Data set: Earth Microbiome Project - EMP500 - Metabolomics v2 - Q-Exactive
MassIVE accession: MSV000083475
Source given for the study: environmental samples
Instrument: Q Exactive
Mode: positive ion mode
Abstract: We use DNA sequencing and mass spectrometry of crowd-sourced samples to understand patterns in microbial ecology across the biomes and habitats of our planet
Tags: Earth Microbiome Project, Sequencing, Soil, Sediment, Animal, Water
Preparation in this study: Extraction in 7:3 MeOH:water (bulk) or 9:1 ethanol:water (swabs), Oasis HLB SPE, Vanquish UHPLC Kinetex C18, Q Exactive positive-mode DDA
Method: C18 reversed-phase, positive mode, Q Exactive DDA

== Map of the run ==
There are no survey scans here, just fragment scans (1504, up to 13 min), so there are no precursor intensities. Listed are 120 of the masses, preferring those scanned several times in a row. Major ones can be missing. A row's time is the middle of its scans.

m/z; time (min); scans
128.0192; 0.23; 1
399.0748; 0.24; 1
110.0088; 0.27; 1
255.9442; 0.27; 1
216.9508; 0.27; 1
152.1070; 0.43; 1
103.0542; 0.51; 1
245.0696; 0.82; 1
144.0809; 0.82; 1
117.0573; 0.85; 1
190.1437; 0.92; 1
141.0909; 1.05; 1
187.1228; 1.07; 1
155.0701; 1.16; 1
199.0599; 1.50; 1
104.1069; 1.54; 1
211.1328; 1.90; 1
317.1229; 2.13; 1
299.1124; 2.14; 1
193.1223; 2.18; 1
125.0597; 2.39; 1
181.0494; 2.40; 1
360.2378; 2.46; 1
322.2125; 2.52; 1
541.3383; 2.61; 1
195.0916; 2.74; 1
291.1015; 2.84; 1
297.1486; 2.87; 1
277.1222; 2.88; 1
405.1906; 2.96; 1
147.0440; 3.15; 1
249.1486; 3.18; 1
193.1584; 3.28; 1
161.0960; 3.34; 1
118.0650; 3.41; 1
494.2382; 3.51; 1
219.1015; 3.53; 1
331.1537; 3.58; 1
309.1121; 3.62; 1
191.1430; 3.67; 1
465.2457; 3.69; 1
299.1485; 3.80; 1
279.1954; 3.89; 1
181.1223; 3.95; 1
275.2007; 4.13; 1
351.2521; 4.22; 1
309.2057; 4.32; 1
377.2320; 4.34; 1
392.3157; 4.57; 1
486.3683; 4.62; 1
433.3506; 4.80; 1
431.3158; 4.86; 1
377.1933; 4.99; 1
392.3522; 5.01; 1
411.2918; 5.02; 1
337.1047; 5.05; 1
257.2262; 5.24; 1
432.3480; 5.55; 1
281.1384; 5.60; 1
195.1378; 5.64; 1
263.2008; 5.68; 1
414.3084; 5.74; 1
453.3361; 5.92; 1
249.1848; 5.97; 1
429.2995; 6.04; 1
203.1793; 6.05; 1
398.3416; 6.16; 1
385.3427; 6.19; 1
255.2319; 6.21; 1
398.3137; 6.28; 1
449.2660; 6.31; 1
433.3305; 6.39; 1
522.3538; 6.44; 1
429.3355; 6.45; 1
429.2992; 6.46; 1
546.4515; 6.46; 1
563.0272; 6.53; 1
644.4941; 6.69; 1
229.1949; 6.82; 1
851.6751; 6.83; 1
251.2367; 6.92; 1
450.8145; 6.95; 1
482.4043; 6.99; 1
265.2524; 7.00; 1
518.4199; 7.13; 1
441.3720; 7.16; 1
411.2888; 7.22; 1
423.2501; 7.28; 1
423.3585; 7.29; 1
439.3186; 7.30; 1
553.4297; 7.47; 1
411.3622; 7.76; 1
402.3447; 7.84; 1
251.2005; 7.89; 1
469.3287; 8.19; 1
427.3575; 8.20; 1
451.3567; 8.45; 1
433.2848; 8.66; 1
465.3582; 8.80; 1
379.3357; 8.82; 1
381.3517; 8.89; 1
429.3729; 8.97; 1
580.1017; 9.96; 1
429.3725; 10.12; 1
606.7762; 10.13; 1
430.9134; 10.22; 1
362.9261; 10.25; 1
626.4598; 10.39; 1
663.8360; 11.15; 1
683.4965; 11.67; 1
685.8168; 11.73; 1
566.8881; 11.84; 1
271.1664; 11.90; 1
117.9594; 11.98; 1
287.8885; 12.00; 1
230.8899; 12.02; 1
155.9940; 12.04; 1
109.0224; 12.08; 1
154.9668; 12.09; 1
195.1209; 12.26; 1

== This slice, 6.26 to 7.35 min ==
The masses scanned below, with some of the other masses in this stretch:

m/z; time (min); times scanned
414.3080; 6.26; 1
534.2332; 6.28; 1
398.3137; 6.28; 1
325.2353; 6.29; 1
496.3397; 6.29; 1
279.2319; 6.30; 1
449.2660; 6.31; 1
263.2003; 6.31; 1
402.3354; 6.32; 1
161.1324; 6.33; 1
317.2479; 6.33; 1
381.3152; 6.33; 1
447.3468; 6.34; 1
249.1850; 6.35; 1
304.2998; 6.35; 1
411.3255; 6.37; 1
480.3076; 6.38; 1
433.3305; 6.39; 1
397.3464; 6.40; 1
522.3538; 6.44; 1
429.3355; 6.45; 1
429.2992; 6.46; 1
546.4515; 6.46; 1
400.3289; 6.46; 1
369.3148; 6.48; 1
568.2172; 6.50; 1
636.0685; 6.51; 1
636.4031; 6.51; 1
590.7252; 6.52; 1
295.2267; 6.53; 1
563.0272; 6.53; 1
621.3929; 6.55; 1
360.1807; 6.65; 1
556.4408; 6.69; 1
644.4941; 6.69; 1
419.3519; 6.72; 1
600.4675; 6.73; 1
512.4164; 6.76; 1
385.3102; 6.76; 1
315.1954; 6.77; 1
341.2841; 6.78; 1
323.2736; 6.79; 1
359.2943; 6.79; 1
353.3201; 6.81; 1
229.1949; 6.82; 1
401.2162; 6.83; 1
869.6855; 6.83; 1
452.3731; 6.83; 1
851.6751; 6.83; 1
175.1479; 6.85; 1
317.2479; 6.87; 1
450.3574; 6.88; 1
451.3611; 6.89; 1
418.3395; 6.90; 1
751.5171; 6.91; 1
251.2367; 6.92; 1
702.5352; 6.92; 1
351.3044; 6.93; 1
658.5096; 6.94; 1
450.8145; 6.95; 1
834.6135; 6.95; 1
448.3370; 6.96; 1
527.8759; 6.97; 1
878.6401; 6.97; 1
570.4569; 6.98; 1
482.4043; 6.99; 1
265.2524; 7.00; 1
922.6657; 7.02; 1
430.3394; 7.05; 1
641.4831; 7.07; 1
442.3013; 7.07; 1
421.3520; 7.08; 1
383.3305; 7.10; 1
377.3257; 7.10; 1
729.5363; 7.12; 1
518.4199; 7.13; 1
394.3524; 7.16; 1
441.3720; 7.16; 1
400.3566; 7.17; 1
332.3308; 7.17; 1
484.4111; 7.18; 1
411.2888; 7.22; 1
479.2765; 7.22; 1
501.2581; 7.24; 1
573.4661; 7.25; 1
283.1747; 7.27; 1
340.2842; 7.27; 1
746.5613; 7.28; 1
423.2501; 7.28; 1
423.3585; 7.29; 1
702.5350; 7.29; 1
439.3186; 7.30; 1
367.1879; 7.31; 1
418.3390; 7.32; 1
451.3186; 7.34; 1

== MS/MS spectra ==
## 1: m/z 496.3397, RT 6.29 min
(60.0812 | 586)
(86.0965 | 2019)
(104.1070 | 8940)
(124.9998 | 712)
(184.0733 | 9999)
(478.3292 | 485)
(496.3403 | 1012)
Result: [M+H]+ of LPC 16:0, C24H50NO7P (rule-based lipid annotation).
Assigned peaks:
  60.0812: C3H10N+
  86.0965: C5H12N+
  104.1070: C5H14NO+
  124.9998: C2H6O4P+
  184.0733: C5H15NO4P+
  478.3292: C24H49NO6P+ (loss of H2O)
  496.3403: C24H51NO7P+ precursor

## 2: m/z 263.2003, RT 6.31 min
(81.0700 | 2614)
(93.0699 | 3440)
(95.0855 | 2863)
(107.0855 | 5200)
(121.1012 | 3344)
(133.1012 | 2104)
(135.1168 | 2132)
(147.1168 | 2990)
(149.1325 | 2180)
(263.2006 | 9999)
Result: The ion is C17H27O2+. (p = 1.00).
Assigned peaks:
  81.0700: C6H9+
  93.0699: C7H9+
  95.0855: C7H11+
  107.0855: C8H11+
  135.1168: C10H15+
  147.1168: C11H15+
  149.1325: C11H17+
  263.2006: C17H27O2+ precursor

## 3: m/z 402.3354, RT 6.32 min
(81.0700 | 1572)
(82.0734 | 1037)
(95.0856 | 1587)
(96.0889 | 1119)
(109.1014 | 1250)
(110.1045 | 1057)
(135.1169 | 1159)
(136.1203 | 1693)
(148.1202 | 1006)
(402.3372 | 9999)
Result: By mass alone: 135.1169 C10H15+, 109.1014 C8H13+, 95.0856 C7H11+, 81.0700 C6H9+. No confident formula. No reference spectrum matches.

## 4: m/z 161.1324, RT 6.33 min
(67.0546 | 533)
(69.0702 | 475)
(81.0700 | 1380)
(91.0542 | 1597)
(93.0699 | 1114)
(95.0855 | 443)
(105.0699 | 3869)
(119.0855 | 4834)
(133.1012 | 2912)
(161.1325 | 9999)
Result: The ion is C12H17+. (p = 0.99).
Assigned peaks:
  67.0546: C5H7+ (loss of C7H10)
  69.0702: C5H9+ (loss of C7H8)
  81.0700: C6H9+ (loss of C6H8)
  91.0542: C7H7+ (loss of C5H10)
  93.0699: C7H9+ (loss of C5H8)
  95.0855: C7H11+ (loss of C5H6)
  105.0699: C8H9+ (loss of C4H8)
  119.0855: C9H11+ (loss of C3H6)
  161.1325: C12H17+ precursor

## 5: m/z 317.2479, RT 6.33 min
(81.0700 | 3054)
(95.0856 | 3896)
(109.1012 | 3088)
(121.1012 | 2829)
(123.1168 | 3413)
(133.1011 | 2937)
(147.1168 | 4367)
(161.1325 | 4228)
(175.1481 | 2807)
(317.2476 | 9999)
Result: The ion is C21H33O2+. (p = 1.00).
Assigned peaks:
  81.0700: C6H9+
  95.0856: C7H11+
  109.1012: C8H13+
  123.1168: C9H15+
  147.1168: C11H15+
  161.1325: C12H17+
  175.1481: C13H19+
  317.2476: C21H33O2+ precursor

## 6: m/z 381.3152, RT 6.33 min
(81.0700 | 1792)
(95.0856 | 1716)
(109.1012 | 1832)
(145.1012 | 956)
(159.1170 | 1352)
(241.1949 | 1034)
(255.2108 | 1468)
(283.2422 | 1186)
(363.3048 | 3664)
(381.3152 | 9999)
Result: The ion is C27H41O+. (p = 0.99). Class: Steroids and steroid derivatives.
Assigned peaks:
  81.0700: C6H9+
  95.0856: C7H11+
  109.1012: C8H13+
  145.1012: C11H13+
  159.1170: C12H15+
  241.1949: C18H25+
  255.2108: C19H27+
  283.2422: C21H31+ (loss of C6H10O)
  363.3048: C27H39+ (loss of H2O)
  381.3152: C27H41O+ precursor

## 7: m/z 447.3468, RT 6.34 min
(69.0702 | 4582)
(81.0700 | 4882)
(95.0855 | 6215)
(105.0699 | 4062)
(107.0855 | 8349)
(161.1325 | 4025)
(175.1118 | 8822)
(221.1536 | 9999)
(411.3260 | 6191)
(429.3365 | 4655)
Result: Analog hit: cholestan-6-oxo-3,5-diol (LMST01010126) | CC(C)CCCC(C)C1CCC2C3CC(=O)C4(O)CC(O)CCC4(C)C3CCC12C | [M+H-H2O]+ | delta +46.0055 | +CH2O2. Ion formula C28H47O4+. The link is tentative.
Assigned peaks:
  69.0702: C5H9+
  81.0700: C6H9+
  95.0855: C7H11+
  105.0699: C8H9+
  107.0855: C8H11+
  161.1325: C12H17+
  175.1118: C12H15O+
  411.3260: C28H43O2+ (loss of 2 H2O)
  429.3365: C28H45O3+ (loss of H2O)

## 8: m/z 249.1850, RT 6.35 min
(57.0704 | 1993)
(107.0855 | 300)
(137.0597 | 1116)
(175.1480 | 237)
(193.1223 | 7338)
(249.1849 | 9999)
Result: The ion is C16H25O2+. (p = 1.00).
Assigned peaks:
  57.0704: C4H9+
  107.0855: C8H11+
  137.0597: C8H9O2+
  193.1223: C12H17O2+ (loss of C4H8)
  249.1849: C16H25O2+ precursor

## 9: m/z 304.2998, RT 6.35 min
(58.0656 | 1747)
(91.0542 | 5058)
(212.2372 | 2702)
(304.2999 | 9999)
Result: Benzododecinium, CCCCCCCCCCCC[N+](C)(C)Cc1ccccc1 or a close isomer (C21H38N, [M]+). (p = 0.97).
Assigned peaks:
  58.0656: C3H8N+
  91.0542: C7H7+
  212.2372: C14H30N+ (loss of C7H8)
  304.2999: C21H38N+ precursor

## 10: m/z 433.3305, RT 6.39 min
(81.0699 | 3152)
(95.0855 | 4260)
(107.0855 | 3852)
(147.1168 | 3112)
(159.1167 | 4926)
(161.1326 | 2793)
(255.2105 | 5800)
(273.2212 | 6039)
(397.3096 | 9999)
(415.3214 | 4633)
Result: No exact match. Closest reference: Deoxycholic acid, CC(CCC(=O)O)C1CCC2C3CCC4CC(O)CCC4(C)C3CC(O)C12C ([M+H-H2O]+ 375.2894), shifted by +58.0419 (+C3H6O). Ion formula C27H45O4+. Treat the relationship as a lead only.
Assigned peaks:
  81.0699: C6H9+
  95.0855: C7H11+
  107.0855: C8H11+
  147.1168: C11H15+
  159.1167: C12H15+
  161.1326: C12H17+
  273.2212: C19H29O+
  397.3096: C27H41O2+ (loss of 2 H2O)
  415.3214: C27H43O3+ (loss of H2O)

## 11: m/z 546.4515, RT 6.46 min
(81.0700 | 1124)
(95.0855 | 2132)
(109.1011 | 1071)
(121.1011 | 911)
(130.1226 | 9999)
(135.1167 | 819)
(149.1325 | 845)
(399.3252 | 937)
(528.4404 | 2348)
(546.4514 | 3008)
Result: Tentative composition C34H60NO4+. (p = 0.87).
Assigned peaks:
  81.0700: C6H9+
  95.0855: C7H11+
  109.1011: C8H13+
  130.1226: C7H16NO+
  135.1167: C10H15+
  149.1325: C11H17+
  399.3252: C27H43O2+
  528.4404: C34H58NO3+ (loss of H2O)
  546.4514: C34H60NO4+ precursor

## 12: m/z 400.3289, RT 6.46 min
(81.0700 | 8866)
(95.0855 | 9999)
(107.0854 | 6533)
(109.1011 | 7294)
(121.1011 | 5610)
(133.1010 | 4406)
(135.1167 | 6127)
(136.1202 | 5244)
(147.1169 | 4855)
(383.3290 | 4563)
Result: The ion is C27H43O2+. (p = 0.98) Class: Steroids and steroid derivatives. What was isolated is the M+1 isotope of that ion.

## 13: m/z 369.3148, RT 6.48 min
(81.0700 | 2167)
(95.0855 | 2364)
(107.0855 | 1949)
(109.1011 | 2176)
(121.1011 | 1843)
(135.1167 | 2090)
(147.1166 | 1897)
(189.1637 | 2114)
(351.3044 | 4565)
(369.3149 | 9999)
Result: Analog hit: 22R-hydroxycholesterol (LMST01010086) | CC(C)CCC(O)C(C)C1CCC2C3CC=C4CC(O)CCC4(C)C3CCC12C | [M+H-H2O]+ | delta -16.0313 | -CH4. Ion formula C26H41O+. The link is tentative.
Assigned peaks:
  81.0700: C6H9+
  95.0855: C7H11+
  107.0855: C8H11+
  109.1011: C8H13+
  135.1167: C10H15+
  147.1166: C11H15+
  189.1637: C14H21+
  351.3044: C26H39+ (loss of H2O)
  369.3149: C26H41O+ precursor

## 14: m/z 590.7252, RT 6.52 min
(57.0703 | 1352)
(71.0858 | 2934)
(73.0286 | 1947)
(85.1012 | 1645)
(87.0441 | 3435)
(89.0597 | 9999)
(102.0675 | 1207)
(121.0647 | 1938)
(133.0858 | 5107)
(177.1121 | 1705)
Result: By mass alone: 121.0647 C8H9O+, 89.0597 C4H9O2+, 87.0441 C4H7O2+, 85.1012 C6H13+, 73.0286 C3H5O2+, 71.0858 C5H11+, 57.0703 C4H9+. Commonly read as 89.0597 (polyethylene glycol unit), though other structures fit. No confident formula. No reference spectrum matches.

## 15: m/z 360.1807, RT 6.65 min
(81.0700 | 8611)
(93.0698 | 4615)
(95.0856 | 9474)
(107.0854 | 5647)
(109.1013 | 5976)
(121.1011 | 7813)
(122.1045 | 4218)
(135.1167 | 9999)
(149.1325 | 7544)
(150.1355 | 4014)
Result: By mass alone: 149.1325 C11H17+, 135.1167 C10H15+, 109.1013 C8H13+, 107.0854 C8H11+, 95.0856 C7H11+, 93.0698 C7H9+, 81.0700 C6H9+. Ranked ion formulas (unconfirmed): C20H26NO5+ 0.48. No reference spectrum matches.

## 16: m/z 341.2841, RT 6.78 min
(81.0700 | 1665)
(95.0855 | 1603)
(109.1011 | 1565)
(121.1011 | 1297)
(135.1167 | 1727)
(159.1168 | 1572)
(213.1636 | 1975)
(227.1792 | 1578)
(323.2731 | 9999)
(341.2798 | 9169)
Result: Level 2: Lithocholic acid | C24H40O3 | [M+H-2H2O]+ | CC(CCC(=O)O)C1CCC2C3CCC4CC(O)CCC4(C)C3CCC12C.
Assigned peaks:
  81.0700: C6H9+
  95.0855: C7H11+
  109.1011: C8H13+
  135.1167: C10H15+
  159.1168: C12H15+
  213.1636: C16H21+
  227.1792: C17H23+
  323.2731: C24H35+ (loss of H2O)
  341.2798: C24H37O+ precursor

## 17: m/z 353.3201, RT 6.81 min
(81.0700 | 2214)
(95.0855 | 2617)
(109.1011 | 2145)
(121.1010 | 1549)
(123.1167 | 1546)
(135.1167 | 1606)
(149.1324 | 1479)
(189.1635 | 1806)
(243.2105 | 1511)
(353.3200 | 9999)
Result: Tentative composition C26H41+. (p = 0.78).
Assigned peaks:
  81.0700: C6H9+
  95.0855: C7H11+
  109.1011: C8H13+
  123.1167: C9H15+
  135.1167: C10H15+
  149.1324: C11H17+
  189.1635: C14H21+
  243.2105: C18H27+
  353.3200: C26H41+ precursor

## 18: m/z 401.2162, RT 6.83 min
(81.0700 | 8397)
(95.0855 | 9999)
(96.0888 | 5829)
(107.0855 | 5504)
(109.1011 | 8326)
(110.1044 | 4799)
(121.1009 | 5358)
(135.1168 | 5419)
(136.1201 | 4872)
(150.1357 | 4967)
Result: Tentative composition C20H33O8+.

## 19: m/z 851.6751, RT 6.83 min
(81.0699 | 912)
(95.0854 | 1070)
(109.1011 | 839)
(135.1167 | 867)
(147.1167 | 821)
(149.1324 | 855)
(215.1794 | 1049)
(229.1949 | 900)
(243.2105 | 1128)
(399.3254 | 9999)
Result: Tentative composition C54H91O7+. Another ion of the same compound would help confirm this. (p = 0.84).
Assigned peaks:
  81.0699: C6H9+
  95.0854: C7H11+
  109.1011: C8H13+
  135.1167: C10H15+
  147.1167: C11H15+
  149.1324: C11H17+
  215.1794: C16H23+
  229.1949: C17H25+
  243.2105: C18H27+
  399.3254: C27H43O2+

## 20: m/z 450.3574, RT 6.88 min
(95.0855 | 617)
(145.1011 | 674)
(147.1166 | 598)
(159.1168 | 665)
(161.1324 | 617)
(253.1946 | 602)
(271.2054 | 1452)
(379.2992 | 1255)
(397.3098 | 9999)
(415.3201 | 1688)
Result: Level 3: related to the [M+NH4]+ ion of trihydroxycholestanoic acid, CC(CCCC(C)C1CCC2C3C(O)CC4CC(O)CCC4(C)C3CC(O)C12C)C(=O)O, with -H2O (-18.0106 Da). Ion formula C27H48NO4+. The scaffold is a hypothesis.
Assigned peaks:
  95.0855: C7H11+
  145.1011: C11H13+
  147.1166: C11H15+
  159.1168: C12H15+
  161.1324: C12H17+
  379.2992: C27H39O+
  397.3098: C27H41O2+ (loss of 2 H2O + NH3)
  415.3201: C27H43O3+ (loss of H2O + NH3)

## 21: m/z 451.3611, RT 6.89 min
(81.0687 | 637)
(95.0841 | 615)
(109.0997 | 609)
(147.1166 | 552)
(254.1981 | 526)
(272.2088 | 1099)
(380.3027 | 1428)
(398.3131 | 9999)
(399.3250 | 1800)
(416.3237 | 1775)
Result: Tentative composition C27H48NO4+. What was isolated is the M+1 isotope of that ion.

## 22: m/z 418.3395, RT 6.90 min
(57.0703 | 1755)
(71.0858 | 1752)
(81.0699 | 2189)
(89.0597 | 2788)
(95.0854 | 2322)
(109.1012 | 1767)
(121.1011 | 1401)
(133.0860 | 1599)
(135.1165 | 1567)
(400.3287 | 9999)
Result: The ion is C27H45O3+. What was isolated is the M+1 isotope of that ion. (p = 0.98)

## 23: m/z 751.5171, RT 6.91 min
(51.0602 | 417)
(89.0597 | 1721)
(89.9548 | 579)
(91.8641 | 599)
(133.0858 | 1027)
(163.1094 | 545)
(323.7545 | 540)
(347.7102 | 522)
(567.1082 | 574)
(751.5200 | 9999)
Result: C37H76NaO13+; most likely C37H76O13 as [M+Na]+. No structure assigned. Another ion of the same compound would help confirm this. (p = 0.91).
Assigned peaks:
  89.0597: C4H9O2+
  751.5200: C37H76NaO13+ precursor

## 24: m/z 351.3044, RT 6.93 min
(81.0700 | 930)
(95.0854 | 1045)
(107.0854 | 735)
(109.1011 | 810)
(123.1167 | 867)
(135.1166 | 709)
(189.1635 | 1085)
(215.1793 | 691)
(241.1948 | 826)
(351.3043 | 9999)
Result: Tentative composition C26H39+. (p = 0.74).
Assigned peaks:
  81.0700: C6H9+
  95.0854: C7H11+
  107.0854: C8H11+
  109.1011: C8H13+
  123.1167: C9H15+
  135.1166: C10H15+
  189.1635: C14H21+
  215.1793: C16H23+
  241.1948: C18H25+
  351.3043: C26H39+ precursor

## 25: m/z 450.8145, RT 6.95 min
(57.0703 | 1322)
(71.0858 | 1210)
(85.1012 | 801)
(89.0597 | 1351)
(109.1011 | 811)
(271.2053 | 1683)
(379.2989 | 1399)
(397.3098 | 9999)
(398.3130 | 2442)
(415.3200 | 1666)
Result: By mass alone: 109.1011 C8H13+, 89.0597 C4H9O2+, 85.1012 C6H13+, 71.0858 C5H11+, 57.0703 C4H9+. No confident formula. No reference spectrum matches.

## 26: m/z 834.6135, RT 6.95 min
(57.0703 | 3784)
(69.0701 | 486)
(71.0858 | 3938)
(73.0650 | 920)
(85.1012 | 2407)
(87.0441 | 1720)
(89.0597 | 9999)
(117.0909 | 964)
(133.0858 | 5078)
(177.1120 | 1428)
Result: C41H88NO15+; most likely C41H84O15 as [M+NH4]+. No structure assigned. (p = 0.83).
Assigned peaks:
  57.0703: C4H9+
  69.0701: C5H9+
  71.0858: C5H11+
  73.0650: C4H9O+
  85.1012: C6H13+
  87.0441: C4H7O2+
  89.0597: C4H9O2+
  117.0909: C6H13O2+
  177.1120: C8H17O4+
Structure candidates for C41H84O15 [M+NH4]+, most likely first:
  CCCCCCCCCCCCCOCCOCCOCCOCCOCCOCCOCCOCCOCCOCCOCCOCCOCCOCCO: 0.28
  CC(C)CCCCCCCCCCOCCOCCOCCOCCOCCOCCOCCOCCOCCOCCOCCOCCOCCOCCO: 0.06
  not listed: 0.66

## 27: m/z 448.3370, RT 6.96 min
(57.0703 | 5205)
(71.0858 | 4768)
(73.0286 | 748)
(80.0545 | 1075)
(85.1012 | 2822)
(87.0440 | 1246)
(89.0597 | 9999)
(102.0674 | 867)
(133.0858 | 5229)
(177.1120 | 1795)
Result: By mass alone: 89.0597 C4H9O2+, 87.0440 C4H7O2+, 85.1012 C6H13+, 73.0286 C3H5O2+, 71.0858 C5H11+, 57.0703 C4H9+. Commonly read as 89.0597 (polyethylene glycol unit), though other structures fit. No confident formula. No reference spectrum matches.

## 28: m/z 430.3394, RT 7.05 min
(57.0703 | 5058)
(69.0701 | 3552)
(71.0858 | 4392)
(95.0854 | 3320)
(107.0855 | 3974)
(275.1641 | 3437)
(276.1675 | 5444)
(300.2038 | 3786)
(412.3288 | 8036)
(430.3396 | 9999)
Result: C28H45O3+; most likely C28H44O3 as [M+H]+. No structure assigned. What was isolated is the M+1 isotope of that ion. (p = 0.72)

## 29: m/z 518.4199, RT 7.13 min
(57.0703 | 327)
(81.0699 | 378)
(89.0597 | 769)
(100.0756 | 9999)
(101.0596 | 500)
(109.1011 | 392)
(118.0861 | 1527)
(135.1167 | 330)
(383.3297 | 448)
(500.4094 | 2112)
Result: C32H56NO4+; most likely C32H55NO4 as [M+H]+. No structure assigned. (p = 0.92).
Assigned peaks:
  100.0756: C5H10NO+
  101.0596: C5H9O2+
  118.0861: C5H12NO2+
  383.3297: C27H43O+
  500.4094: C32H54NO3+ (loss of H2O)
Structure candidates for C32H55NO4 [M+H]+, most likely first:
  CC(CCCC(C)C1CCC2C3CCC4CC(O)CCC4(C)C3CCC12C)C(=O)NC(C(=O)O)C(C)C (in silico): 0.14
  not listed: 0.86

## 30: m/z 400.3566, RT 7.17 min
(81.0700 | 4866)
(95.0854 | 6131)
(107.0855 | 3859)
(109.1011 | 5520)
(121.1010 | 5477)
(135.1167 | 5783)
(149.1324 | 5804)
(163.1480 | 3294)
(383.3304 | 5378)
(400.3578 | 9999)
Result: Tentative composition C27H46NO+. (p = 0.80).
Assigned peaks:
  81.0700: C6H9+
  95.0854: C7H11+
  107.0855: C8H11+
  109.1011: C8H13+
  135.1167: C10H15+
  149.1324: C11H17+
  163.1480: C12H19+
  383.3304: C27H43O+ (loss of NH3)
  400.3578: C27H46NO+ precursor

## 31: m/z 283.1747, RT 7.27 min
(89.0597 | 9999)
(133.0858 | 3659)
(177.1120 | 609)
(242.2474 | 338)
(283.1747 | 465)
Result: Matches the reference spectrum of Hexaethylene glycol. Formula C12H26O7, ion [M+H]+, structure OCCOCCOCCOCCOCCOCCO.
Assigned peaks:
  89.0597: C4H9O2+
  177.1120: C8H17O4+
  283.1747: C12H27O7+ precursor

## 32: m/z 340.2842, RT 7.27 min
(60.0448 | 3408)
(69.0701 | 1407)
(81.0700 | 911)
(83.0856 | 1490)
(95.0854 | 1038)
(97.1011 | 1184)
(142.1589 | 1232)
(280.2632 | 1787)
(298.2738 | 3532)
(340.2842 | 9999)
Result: C20H38NO3+; most likely C20H37NO3 as [M+H]+. No structure assigned. (p = 0.80).
Assigned peaks:
  60.0448: C2H6NO+
  69.0701: C5H9+
  81.0700: C6H9+
  83.0856: C6H11+
  95.0854: C7H11+
  97.1011: C7H13+
  142.1589: C9H20N+
  280.2632: C18H34NO+ (loss of C2H4O2)
  298.2738: C18H36NO2+ (loss of C2H2O)
  340.2842: C20H38NO3+ precursor

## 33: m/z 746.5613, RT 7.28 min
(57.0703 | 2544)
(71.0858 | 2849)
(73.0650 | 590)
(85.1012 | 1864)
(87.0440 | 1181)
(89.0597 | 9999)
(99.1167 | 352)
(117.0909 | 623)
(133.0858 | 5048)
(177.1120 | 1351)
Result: C37H80NO13+; most likely C37H76O13 as [M+NH4]+. No structure assigned. (p = 0.98).
Assigned peaks:
  57.0703: C4H9+
  71.0858: C5H11+
  73.0650: C4H9O+
  85.1012: C6H13+
  87.0440: C4H7O2+
  89.0597: C4H9O2+
  117.0909: C6H13O2+
  177.1120: C8H17O4+

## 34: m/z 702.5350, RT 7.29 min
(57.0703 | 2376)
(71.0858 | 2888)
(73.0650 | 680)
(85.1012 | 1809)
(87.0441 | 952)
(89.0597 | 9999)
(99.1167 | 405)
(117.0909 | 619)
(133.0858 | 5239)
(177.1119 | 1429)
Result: C35H76NO12+; most likely C35H72O12 as [M+NH4]+. No structure assigned. (p = 0.96). Class: Organooxygen compounds.
Assigned peaks:
  57.0703: C4H9+
  71.0858: C5H11+
  73.0650: C4H9O+
  85.1012: C6H13+
  87.0441: C4H7O2+
  89.0597: C4H9O2+
  99.1167: C7H15+
  117.0909: C6H13O2+
  177.1119: C8H17O4+

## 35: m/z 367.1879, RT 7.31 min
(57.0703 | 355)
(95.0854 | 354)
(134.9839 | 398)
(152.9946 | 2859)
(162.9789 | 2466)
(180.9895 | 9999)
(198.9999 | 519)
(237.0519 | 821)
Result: C16H32O7P+; most likely C16H31O7P as [M+H]+. No structure assigned. (p = 0.93).
Assigned peaks:
  152.9946: C3H6O5P+
  162.9789: C4H4O5P+
  180.9895: C4H6O6P+
  198.9999: C4H8O7P+
  237.0519: C8H14O6P+
Structure candidates for C16H31O7P [M+H]+, most likely first:
  CCCCOC(=O)CC(C(=O)O)P(=O)(OCCCC)OCCCC (in silico): 0.07
  CCCCOC(=O)CC(C(=O)OCCCC)P(=O)(OCC)OCC (in silico): 0.05
  not listed: 0.88

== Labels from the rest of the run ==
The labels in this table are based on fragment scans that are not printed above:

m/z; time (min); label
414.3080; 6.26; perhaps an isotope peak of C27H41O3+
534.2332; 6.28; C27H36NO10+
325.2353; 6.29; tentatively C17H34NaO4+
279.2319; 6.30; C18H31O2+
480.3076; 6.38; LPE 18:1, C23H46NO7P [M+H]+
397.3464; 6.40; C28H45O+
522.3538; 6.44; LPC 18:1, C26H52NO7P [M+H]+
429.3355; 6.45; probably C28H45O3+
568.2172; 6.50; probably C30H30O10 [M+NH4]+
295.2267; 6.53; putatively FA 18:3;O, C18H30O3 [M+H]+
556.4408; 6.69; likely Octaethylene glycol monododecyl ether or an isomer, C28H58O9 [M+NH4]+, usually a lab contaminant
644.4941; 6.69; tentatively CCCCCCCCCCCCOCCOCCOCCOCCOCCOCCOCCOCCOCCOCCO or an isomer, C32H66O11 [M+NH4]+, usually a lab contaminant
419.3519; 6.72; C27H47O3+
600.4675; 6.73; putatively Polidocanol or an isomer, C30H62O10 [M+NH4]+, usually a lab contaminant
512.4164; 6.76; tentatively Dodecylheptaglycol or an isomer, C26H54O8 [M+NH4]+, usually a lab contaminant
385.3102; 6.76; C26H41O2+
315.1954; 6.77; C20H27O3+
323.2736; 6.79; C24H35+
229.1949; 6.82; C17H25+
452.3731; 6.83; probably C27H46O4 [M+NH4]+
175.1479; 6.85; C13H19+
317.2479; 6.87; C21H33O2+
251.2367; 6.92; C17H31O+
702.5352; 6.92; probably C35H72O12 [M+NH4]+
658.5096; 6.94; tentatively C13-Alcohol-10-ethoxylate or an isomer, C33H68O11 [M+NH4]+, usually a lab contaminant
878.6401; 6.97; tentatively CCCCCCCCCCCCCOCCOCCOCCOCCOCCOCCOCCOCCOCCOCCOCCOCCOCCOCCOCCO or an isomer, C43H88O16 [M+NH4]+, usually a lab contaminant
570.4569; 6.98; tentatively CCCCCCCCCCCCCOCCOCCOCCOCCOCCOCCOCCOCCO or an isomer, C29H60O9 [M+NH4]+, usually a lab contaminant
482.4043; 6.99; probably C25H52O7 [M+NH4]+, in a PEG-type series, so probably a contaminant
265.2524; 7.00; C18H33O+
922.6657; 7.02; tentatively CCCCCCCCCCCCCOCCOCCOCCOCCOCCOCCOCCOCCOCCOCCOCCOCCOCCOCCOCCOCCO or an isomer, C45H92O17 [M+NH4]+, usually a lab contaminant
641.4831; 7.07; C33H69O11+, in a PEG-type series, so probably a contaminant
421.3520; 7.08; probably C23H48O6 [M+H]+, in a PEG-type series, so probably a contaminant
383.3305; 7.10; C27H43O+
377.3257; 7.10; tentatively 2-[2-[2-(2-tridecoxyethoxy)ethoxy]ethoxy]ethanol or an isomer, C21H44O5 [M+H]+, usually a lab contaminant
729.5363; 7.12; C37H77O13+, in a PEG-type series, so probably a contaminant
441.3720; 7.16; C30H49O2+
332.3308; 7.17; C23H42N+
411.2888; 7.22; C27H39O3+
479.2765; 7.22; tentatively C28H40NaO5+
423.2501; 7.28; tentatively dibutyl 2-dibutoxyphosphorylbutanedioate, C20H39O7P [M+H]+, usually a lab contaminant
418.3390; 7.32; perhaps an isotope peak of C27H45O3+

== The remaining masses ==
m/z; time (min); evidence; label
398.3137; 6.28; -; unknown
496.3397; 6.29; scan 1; LPC 16:0, C24H50NO7P [M+H]+
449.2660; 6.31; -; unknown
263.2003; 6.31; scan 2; C17H27O2+
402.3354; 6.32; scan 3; unknown
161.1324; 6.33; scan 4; C12H17+
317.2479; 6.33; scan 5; C21H33O2+
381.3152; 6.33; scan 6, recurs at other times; C27H41O+ (perhaps background, or a peak's tail)
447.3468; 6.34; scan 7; C28H47O4+
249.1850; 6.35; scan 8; C16H25O2+
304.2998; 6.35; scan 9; Benzododecinium or an isomer, C21H38N [M]+, usually a lab contaminant
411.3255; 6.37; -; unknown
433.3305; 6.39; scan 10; C27H45O4+
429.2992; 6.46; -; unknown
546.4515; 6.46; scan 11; tentatively C34H60NO4+
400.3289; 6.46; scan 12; perhaps an isotope peak of C27H43O2+
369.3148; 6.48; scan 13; C26H41O+
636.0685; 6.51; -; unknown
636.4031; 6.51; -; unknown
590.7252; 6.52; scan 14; unknown
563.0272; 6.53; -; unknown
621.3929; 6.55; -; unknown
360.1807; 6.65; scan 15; unknown
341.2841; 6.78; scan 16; putatively Lithocholic acid, C24H40O3 [M+H-2H2O]+
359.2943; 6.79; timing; probably [M+H-H2O]+ of the molecule that gives 341.2841 (putatively Lithocholic acid)
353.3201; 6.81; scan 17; tentatively C26H41+
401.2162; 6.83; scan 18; tentatively C20H33O8+
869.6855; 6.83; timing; probably [2M+H]+ of the molecule that gives 452.3731 (C27H46O4)
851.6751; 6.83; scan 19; tentatively C54H91O7+
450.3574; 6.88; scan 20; C27H48NO4+
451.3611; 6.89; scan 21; perhaps an isotope peak of C27H48NO4+
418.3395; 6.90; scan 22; perhaps an isotope peak of C27H45O3+
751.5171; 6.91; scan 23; probably C37H76O13 [M+Na]+
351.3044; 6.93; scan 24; tentatively C26H39+
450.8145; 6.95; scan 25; unknown
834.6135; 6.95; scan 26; probably C41H84O15 [M+NH4]+
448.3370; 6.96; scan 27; unknown
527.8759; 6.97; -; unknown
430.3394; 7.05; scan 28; perhaps an isotope peak of C28H45O3+
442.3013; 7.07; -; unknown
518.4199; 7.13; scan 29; probably C32H55NO4 [M+H]+
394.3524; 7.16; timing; probably [M+NH4]+ of the molecule that gives 377.3257 (C21H44O5), usually a lab contaminant
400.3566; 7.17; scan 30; tentatively C27H46NO+
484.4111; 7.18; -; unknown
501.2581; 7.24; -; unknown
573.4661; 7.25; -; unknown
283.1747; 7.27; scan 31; putatively Hexaethylene glycol, C12H26O7 [M+H]+, usually a lab contaminant
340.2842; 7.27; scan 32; probably C20H37NO3 [M+H]+
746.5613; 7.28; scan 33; probably C37H76O13 [M+NH4]+
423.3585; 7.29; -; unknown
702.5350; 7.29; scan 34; probably C35H72O12 [M+NH4]+
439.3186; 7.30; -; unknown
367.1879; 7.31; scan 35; probably C16H31O7P [M+H]+
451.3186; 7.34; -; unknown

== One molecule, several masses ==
- At 6.78 min, 2 masses probably come from one molecule, putatively Lithocholic acid (C24H40O3): 341.2841 [M+H-2H2O]+ and 359.2943 [M+H-H2O]+.
- At 6.83 min, 2 masses probably come from one molecule, C27H46O4: 452.3731 [M+NH4]+ and 869.6855 [2M+H]+.
- At 7.10 min, 2 masses probably come from one molecule, tentatively 2-[2-[2-(2-tridecoxyethoxy)ethoxy]ethoxy]ethanol or an isomer (C21H44O5), usually a lab contaminant: 377.3257 [M+H]+ and 394.3524 [M+NH4]+.